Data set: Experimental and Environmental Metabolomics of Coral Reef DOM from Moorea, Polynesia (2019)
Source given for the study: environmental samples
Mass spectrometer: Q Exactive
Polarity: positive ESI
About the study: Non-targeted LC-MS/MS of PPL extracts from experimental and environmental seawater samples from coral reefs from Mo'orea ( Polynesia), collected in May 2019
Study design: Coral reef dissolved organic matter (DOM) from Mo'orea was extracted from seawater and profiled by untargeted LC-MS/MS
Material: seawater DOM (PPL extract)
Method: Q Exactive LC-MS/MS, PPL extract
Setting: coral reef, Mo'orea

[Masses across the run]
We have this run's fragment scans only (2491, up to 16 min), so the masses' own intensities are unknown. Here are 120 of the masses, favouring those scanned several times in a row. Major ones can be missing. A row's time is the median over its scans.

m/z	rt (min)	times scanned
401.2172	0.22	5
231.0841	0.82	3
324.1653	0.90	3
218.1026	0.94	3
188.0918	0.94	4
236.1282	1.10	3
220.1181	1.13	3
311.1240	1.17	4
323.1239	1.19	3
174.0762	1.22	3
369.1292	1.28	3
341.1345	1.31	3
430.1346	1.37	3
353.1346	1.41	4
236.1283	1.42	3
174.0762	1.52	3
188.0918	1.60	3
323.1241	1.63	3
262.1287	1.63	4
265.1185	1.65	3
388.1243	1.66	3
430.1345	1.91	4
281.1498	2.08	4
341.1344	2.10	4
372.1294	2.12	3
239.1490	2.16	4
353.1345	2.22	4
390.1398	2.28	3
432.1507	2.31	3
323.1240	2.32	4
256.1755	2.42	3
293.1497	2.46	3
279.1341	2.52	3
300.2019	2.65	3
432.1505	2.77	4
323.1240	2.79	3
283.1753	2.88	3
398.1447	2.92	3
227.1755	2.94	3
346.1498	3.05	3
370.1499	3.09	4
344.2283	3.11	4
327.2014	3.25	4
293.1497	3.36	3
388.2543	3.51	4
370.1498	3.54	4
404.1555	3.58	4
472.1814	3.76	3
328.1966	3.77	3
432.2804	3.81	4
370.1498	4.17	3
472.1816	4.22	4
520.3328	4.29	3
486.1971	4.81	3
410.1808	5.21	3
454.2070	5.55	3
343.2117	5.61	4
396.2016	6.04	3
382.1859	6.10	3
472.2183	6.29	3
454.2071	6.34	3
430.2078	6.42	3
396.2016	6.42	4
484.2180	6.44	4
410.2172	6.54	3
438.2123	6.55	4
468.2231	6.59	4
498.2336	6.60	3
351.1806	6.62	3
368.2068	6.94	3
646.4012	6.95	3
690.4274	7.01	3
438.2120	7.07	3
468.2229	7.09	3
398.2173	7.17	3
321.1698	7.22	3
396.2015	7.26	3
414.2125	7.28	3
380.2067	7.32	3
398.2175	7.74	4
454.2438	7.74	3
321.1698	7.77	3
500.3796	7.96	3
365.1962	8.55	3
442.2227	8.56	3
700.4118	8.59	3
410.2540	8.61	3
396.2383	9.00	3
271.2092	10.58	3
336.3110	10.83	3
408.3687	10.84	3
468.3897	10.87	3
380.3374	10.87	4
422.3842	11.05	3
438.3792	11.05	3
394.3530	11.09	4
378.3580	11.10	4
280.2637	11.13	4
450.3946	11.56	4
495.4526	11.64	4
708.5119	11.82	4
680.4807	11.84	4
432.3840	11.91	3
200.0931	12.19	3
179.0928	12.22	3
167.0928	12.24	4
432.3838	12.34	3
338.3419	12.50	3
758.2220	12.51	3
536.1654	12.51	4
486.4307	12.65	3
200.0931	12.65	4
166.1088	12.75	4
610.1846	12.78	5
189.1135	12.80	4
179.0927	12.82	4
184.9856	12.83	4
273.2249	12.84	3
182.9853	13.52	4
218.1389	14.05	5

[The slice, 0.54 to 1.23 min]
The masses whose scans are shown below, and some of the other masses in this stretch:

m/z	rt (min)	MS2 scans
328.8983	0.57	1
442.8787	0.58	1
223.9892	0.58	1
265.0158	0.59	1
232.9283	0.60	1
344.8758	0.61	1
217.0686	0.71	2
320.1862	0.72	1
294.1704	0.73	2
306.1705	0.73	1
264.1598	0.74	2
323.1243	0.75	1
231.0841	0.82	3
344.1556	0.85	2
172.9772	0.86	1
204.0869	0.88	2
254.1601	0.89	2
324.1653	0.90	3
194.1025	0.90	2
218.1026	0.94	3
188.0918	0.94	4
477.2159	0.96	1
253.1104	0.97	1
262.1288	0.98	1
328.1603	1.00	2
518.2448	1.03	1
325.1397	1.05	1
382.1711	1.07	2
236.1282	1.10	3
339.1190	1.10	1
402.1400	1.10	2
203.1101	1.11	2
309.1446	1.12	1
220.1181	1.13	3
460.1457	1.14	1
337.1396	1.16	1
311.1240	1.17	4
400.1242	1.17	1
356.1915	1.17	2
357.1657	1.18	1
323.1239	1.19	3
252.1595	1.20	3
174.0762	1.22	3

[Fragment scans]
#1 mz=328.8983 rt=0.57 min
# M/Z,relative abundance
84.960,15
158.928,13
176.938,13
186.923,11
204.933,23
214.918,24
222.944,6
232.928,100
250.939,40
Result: Reads as inorganic or metal-containing ion.

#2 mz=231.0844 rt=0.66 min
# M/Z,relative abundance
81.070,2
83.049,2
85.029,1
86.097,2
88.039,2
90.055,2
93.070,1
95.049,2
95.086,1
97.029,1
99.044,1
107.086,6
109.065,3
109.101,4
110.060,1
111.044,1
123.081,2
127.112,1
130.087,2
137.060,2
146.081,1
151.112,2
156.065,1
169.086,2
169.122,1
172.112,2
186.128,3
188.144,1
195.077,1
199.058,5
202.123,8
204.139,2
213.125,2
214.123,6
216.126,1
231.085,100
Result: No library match. No confident formula. Neutral losses: CH4O to 199.058. By mass alone: 156.065 C7H10NO3+, 127.112 C8H15O+, 110.060 C6H8NO+, 107.086 C8H11+, 95.049 C6H7O+, 93.070 C7H9+, 90.055 C3H8NO2+, 88.039 C3H6NO2+, 81.070 C6H9+.

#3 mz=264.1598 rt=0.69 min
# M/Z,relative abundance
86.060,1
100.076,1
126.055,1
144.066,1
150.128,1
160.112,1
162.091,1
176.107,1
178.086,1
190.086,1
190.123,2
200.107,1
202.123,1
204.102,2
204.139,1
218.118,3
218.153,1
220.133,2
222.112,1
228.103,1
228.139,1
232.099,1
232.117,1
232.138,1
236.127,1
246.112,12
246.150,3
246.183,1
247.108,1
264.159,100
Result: The ion is C15H22NO3+.

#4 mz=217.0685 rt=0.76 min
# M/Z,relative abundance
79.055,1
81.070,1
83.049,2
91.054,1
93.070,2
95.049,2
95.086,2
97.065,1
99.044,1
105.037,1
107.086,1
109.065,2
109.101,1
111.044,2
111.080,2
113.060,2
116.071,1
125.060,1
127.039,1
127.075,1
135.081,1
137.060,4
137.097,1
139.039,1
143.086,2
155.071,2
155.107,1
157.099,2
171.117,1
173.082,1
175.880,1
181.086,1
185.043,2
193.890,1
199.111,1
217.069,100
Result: Ion C7H14NaO6+, likely [M+Na]+ of C7H14O6; structure open.

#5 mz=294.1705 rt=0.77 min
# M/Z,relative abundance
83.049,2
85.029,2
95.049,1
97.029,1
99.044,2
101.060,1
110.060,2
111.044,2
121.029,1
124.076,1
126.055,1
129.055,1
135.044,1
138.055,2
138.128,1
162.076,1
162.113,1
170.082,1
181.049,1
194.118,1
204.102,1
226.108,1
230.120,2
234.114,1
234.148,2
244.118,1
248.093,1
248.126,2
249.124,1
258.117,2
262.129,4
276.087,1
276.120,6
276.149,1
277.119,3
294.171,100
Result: The ion is C16H24NO4+. This scan alone may not settle the call.
Peak formulas, by exact mass: 83.049 C5H7O+; 85.029 C4H5O2+; 95.049 C6H7O+; 97.029 C5H5O2+; 99.044 C5H7O2+; 101.060 C5H9O2+; 110.060 C6H8NO+; 111.044 C6H7O2+; 121.029 C7H5O2+; 124.076 C7H10NO+; 126.055 C6H8NO2+; 129.055 C6H9O3+; 135.044 C8H7O2+; 138.055 C7H8NO2+; 138.128 C9H16N+; 162.076 C6H12NO4+; 162.113 C7H16NO3+; 170.082 C8H12NO3+; 181.049 C9H9O4+; 194.118 C11H16NO2+; 204.102 C12H14NO2+ loss of C4H10O2; 226.108 C11H16NO4+ loss of C5H8; 234.148 C14H20NO2+ loss of C2H4O2; 294.171 precursor

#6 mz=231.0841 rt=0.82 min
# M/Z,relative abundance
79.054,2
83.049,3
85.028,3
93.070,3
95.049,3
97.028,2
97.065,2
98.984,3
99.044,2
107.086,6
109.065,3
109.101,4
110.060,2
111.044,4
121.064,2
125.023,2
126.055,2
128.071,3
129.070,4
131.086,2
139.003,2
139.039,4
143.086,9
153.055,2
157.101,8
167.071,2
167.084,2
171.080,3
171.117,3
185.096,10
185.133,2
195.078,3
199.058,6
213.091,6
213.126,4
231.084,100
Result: Ion formula probably C8H16NaO6+. This scan alone may not settle the call.

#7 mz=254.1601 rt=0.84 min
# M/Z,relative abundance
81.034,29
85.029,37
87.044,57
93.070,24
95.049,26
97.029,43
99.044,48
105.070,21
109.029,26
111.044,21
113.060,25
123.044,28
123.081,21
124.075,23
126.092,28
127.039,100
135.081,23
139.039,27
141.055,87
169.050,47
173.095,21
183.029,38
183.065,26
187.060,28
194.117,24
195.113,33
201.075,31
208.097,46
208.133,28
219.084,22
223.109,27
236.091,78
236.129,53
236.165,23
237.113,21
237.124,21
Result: The ion is C10H24NO6+. This scan alone may not settle the call.
Peak formulas, by exact mass: 81.034 C5H5O+; 85.029 C4H5O2+; 87.044 C4H7O2+; 93.070 C7H9+; 95.049 C6H7O+; 97.029 C5H5O2+; 99.044 C5H7O2+; 105.070 C8H9+; 109.029 C6H5O2+; 111.044 C6H7O2+; 113.060 C6H9O2+; 123.044 C7H7O2+; 123.081 C8H11O+; 127.039 C6H7O3+; 135.081 C9H11O+; 139.039 C7H7O3+; 141.055 C7H9O3+

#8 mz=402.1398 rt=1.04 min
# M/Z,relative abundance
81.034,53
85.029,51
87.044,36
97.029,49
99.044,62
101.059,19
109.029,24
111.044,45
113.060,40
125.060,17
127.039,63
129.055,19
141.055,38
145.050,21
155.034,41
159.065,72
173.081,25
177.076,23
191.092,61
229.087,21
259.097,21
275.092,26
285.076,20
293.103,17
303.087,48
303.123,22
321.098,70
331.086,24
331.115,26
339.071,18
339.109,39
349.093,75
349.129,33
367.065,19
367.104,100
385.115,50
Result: Ion C17H24NO10+, likely [M+NH4]+ of C17H20O10; structure open.
Peak formulas, by exact mass: 81.034 C5H5O+; 85.029 C4H5O2+; 87.044 C4H7O2+; 97.029 C5H5O2+; 99.044 C5H7O2+; 101.059 C5H9O2+; 109.029 C6H5O2+; 111.044 C6H7O2+; 113.060 C6H9O2+; 125.060 C7H9O2+; 127.039 C6H7O3+; 129.055 C6H9O3+; 141.055 C7H9O3+; 145.050 C6H9O4+; 155.034 C7H7O4+; 159.065 C7H11O4+; 173.081 C8H13O4+; 177.076 C7H13O5+; 191.092 C8H15O5+; 229.087 C14H13O3+; 259.097 C15H15O4+; 275.092 C15H15O5+; 285.076 C16H13O5+; 293.103 C15H17O6+; 303.087 C16H15O6+; 321.098 C16H17O7+; 339.071 C15H15O9+; 349.093 C17H17O8+ loss of 2 H2O + NH3

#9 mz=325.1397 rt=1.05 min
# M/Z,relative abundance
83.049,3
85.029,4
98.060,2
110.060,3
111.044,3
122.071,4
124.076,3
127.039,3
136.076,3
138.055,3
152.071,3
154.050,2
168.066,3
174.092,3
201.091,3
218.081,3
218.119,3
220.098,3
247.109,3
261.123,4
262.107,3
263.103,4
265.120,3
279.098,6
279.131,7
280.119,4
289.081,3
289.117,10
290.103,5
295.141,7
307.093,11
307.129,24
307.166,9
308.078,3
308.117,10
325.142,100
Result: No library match. No confident formula. Neutral losses: H2O to 307.129, H2O + NH3 to 290.103, 2 H2O to 289.117, C2H6O to 279.098. By mass alone: 168.066 C8H10NO3+, 154.050 C7H8NO3+, 152.071 C8H10NO2+, 138.055 C7H8NO2+, 136.076 C8H10NO+, 127.039 C6H7O3+, 124.076 C7H10NO+, 122.071 C6H8N3+, 111.044 C6H7O2+, 110.060 C6H8NO+, 98.060 C5H8NO+, 85.029 C4H5O2+, 83.049 C5H7O+.

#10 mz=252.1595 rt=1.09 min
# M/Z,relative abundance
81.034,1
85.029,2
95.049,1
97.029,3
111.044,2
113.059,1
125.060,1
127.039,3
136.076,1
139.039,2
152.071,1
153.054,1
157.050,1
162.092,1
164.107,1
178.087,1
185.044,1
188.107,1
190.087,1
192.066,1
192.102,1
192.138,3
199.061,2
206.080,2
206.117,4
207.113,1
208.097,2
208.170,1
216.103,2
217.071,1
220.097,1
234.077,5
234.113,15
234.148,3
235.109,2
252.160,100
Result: Ion formula probably C14H22NO3+.

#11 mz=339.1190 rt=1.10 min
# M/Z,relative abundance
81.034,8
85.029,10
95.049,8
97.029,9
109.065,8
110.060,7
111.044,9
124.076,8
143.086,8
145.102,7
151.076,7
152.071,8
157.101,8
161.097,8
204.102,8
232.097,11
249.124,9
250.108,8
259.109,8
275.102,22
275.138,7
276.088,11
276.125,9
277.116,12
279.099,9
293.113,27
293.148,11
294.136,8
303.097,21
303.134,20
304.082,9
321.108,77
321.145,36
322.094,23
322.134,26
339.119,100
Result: Ion C15H19N2O7+, likely [M+H]+ of C15H18N2O7; structure open.
Peak formulas, by exact mass: 81.034 C5H5O+; 85.029 C4H5O2+; 95.049 C6H7O+; 97.029 C5H5O2+; 109.065 C7H9O+; 110.060 C6H8NO+; 111.044 C6H7O2+; 124.076 C7H10NO+; 143.086 C11H11+; 145.102 C11H13+; 151.076 C9H11O2+; 152.071 C8H10NO2+; 157.101 C12H13+; 204.102 C12H14NO2+; 232.097 C13H14NO3+; 249.124 C13H17N2O3+ loss of C2H2O4; 250.108 C13H16NO4+ loss of C2H3NO3; 259.109 C14H15N2O3+ loss of CH4O4; 275.102 C14H15N2O4+ loss of CH2O2 + H2O; 293.113 C14H17N2O5+ loss of CH2O2; 303.097 C15H15N2O5+ loss of 2 H2O; 304.082 C15H14NO6+ loss of H2O + NH3; 321.108 C15H17N2O6+ loss of H2O; 339.119 precursor

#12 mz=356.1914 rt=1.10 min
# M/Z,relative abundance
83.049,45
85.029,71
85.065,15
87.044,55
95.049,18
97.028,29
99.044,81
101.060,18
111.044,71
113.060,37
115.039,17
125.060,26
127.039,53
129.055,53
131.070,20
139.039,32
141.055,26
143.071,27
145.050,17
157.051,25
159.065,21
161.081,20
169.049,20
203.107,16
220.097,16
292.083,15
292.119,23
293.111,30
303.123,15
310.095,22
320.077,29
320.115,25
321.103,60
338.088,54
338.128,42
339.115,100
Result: Ion C14H30NO9+, likely [M+NH4]+ of C14H26O9; structure open.
Peak formulas, by exact mass: 83.049 C5H7O+; 85.029 C4H5O2+; 85.065 C5H9O+; 87.044 C4H7O2+; 95.049 C6H7O+; 97.028 C5H5O2+; 99.044 C5H7O2+; 101.060 C5H9O2+; 111.044 C6H7O2+; 113.060 C6H9O2+; 115.039 C5H7O3+; 125.060 C7H9O2+; 127.039 C6H7O3+; 129.055 C6H9O3+; 131.070 C6H11O3+; 139.039 C7H7O3+; 141.055 C7H9O3+; 143.071 C7H11O3+; 145.050 C6H9O4+; 157.051 C7H9O4+; 159.065 C7H11O4+; 161.081 C7H13O4+; 169.049 C8H9O4+

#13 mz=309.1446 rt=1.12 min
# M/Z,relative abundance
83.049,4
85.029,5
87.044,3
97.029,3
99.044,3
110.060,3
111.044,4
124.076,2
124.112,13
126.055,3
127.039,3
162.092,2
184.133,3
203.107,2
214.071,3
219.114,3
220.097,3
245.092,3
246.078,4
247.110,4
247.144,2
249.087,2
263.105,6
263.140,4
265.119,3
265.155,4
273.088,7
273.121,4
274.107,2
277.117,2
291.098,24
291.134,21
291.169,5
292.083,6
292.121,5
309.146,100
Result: The ion is C15H21N2O5+. This scan alone may not settle the call.
Peak formulas, by exact mass: 83.049 C5H7O+; 85.029 C4H5O2+; 87.044 C4H7O2+; 97.029 C5H5O2+; 99.044 C5H7O2+; 110.060 C6H8NO+; 111.044 C6H7O2+; 124.076 C7H10NO+; 124.112 C8H14N+; 126.055 C6H8NO2+; 127.039 C6H7O3+; 162.092 C10H12NO+; 184.133 C10H18NO2+; 203.107 C13H15O2+; 214.071 C9H12NO5+ loss of C6H9N; 219.114 C12H15N2O2+ loss of C3H6O3; 220.097 C12H14NO3+ loss of C3H7NO2; 245.092 C13H13N2O3+; 247.144 C14H19N2O2+ loss of CH2O3; 249.087 C12H13N2O4+ loss of C3H8O; 263.140 C14H19N2O3+ loss of CH2O2; 265.119 C13H17N2O4+ loss of C2H4O; 265.155 C14H21N2O3+ loss of CO2; 274.107 C15H16NO4+ loss of H2O + NH3; 291.134 C15H19N2O4+ loss of H2O; 309.146 precursor

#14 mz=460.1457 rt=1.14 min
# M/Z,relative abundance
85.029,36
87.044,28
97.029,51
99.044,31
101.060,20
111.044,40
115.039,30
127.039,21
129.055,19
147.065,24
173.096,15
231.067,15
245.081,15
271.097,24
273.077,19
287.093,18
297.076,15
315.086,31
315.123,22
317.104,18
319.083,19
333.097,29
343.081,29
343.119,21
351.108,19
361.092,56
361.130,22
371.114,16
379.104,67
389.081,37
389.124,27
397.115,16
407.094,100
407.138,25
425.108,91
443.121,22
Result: Ion C19H26NO12+, likely [M+NH4]+ of C19H22O12; structure open.
Peak formulas, by exact mass: 85.029 C4H5O2+; 87.044 C4H7O2+; 97.029 C5H5O2+; 99.044 C5H7O2+; 101.060 C5H9O2+; 111.044 C6H7O2+; 115.039 C5H7O3+; 127.039 C6H7O3+; 129.055 C6H9O3+; 147.065 C6H11O4+; 173.096 C12H13O+; 245.081 C14H13O4+; 271.097 C16H15O4+; 297.076 C17H13O5+; 315.086 C17H15O6+; 315.123 C18H19O5+; 333.097 C17H17O7+; 343.081 C18H15O7+; 351.108 C17H19O8+; 361.092 C18H17O8+; 379.104 C18H19O9+; 425.108 C19H21O11+ loss of H2O + NH3

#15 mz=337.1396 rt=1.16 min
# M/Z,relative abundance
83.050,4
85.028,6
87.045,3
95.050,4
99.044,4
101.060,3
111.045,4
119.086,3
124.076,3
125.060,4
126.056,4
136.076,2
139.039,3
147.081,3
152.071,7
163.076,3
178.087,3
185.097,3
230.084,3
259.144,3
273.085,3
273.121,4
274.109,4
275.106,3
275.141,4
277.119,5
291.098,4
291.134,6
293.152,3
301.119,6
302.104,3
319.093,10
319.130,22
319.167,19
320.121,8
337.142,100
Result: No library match. No confident formula. Neutral losses: H2O to 319.130, 2 H2O to 301.119, CH2O2 to 291.134, C2H4O2 to 277.119. By mass alone: 152.071 C8H10NO2+, 139.039 C7H7O3+, 136.076 C8H10NO+, 125.060 C7H9O2+, 124.076 C7H10NO+, 119.086 C9H11+, 111.045 C6H7O2+, 99.044 C5H7O2+, 95.050 C6H7O+, 85.028 C4H5O2+, 83.050 C5H7O+.

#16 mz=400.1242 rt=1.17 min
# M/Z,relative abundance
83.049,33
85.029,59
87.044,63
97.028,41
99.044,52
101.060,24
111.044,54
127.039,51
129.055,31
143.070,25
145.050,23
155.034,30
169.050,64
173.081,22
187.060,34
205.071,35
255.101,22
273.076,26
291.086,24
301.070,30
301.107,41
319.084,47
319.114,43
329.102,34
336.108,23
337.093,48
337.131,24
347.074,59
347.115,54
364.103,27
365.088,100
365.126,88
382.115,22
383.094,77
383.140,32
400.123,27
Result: Ion formula probably C17H22NO10+.
Peak formulas, by exact mass: 83.049 C5H7O+; 85.029 C4H5O2+; 87.044 C4H7O2+; 97.028 C5H5O2+; 99.044 C5H7O2+; 101.060 C5H9O2+; 111.044 C6H7O2+; 127.039 C6H7O3+; 129.055 C6H9O3+; 143.070 C7H11O3+; 145.050 C6H9O4+; 155.034 C7H7O4+; 169.050 C8H9O4+; 173.081 C8H13O4+; 187.060 C8H11O5+; 205.071 C8H13O6+; 255.101 C16H15O3+; 273.076 C15H13O5+; 291.086 C15H15O6+; 301.070 C16H13O6+; 336.108 C16H18NO7+ loss of CH2O2 + H2O; 364.103 C17H18NO8+ loss of 2 H2O; 365.088 C17H17O9+ loss of H2O + NH3; 382.115 C17H20NO9+ loss of H2O; 400.123 precursor

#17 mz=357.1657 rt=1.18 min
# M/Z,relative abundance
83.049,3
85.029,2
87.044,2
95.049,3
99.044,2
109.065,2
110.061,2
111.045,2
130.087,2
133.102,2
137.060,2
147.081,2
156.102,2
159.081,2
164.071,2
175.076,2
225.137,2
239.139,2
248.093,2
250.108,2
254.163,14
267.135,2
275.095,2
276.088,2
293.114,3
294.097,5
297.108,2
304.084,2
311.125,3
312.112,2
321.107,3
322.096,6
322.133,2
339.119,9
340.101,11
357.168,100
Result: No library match. No confident formula. By mass alone: 156.102 C8H14NO2+, 137.060 C8H9O2+, 133.102 C10H13+, 130.087 C6H12NO2+, 111.045 C6H7O2+, 110.061 C6H8NO+, 109.065 C7H9O+, 99.044 C5H7O2+, 95.049 C6H7O+, 87.044 C4H7O2+, 85.029 C4H5O2+, 83.049 C5H7O+.

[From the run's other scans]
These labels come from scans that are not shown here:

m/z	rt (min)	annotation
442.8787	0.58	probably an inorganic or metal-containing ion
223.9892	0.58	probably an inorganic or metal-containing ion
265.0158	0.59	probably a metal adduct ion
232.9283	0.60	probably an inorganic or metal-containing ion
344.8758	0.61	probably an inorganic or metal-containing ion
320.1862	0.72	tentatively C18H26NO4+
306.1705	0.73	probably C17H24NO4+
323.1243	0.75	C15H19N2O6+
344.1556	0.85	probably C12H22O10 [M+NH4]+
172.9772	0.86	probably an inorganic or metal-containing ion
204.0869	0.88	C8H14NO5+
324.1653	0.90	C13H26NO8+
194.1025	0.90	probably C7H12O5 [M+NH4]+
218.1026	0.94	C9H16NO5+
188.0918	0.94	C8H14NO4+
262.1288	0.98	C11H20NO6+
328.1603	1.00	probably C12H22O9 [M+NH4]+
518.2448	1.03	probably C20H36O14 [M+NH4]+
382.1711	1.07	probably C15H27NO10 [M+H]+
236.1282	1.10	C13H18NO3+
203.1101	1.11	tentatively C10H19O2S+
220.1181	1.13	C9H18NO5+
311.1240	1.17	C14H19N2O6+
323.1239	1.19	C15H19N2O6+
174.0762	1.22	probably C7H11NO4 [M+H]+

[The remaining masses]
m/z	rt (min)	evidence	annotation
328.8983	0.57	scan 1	probably an inorganic or metal-containing ion
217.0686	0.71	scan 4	probably C7H14O6 [M+Na]+
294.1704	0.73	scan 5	probably C16H24NO4+
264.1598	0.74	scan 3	probably C15H22NO3+
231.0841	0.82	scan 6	tentatively C8H16NaO6+
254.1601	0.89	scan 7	probably C10H24NO6+
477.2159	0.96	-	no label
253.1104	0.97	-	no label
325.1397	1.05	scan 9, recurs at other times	no label (perhaps background, or a peak's tail)
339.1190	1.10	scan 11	probably C15H18N2O7 [M+H]+
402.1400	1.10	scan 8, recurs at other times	probably C17H20O10 [M+NH4]+ (perhaps background, or a peak's tail)
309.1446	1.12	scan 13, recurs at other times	probably C15H21N2O5+ (perhaps background, or a peak's tail)
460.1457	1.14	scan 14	probably C19H22O12 [M+NH4]+
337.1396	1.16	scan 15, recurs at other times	no label (perhaps background, or a peak's tail)
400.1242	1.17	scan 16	tentatively C17H22NO10+
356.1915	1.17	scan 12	probably C14H26O9 [M+NH4]+
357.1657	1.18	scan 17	no label
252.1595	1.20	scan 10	tentatively C14H22NO3+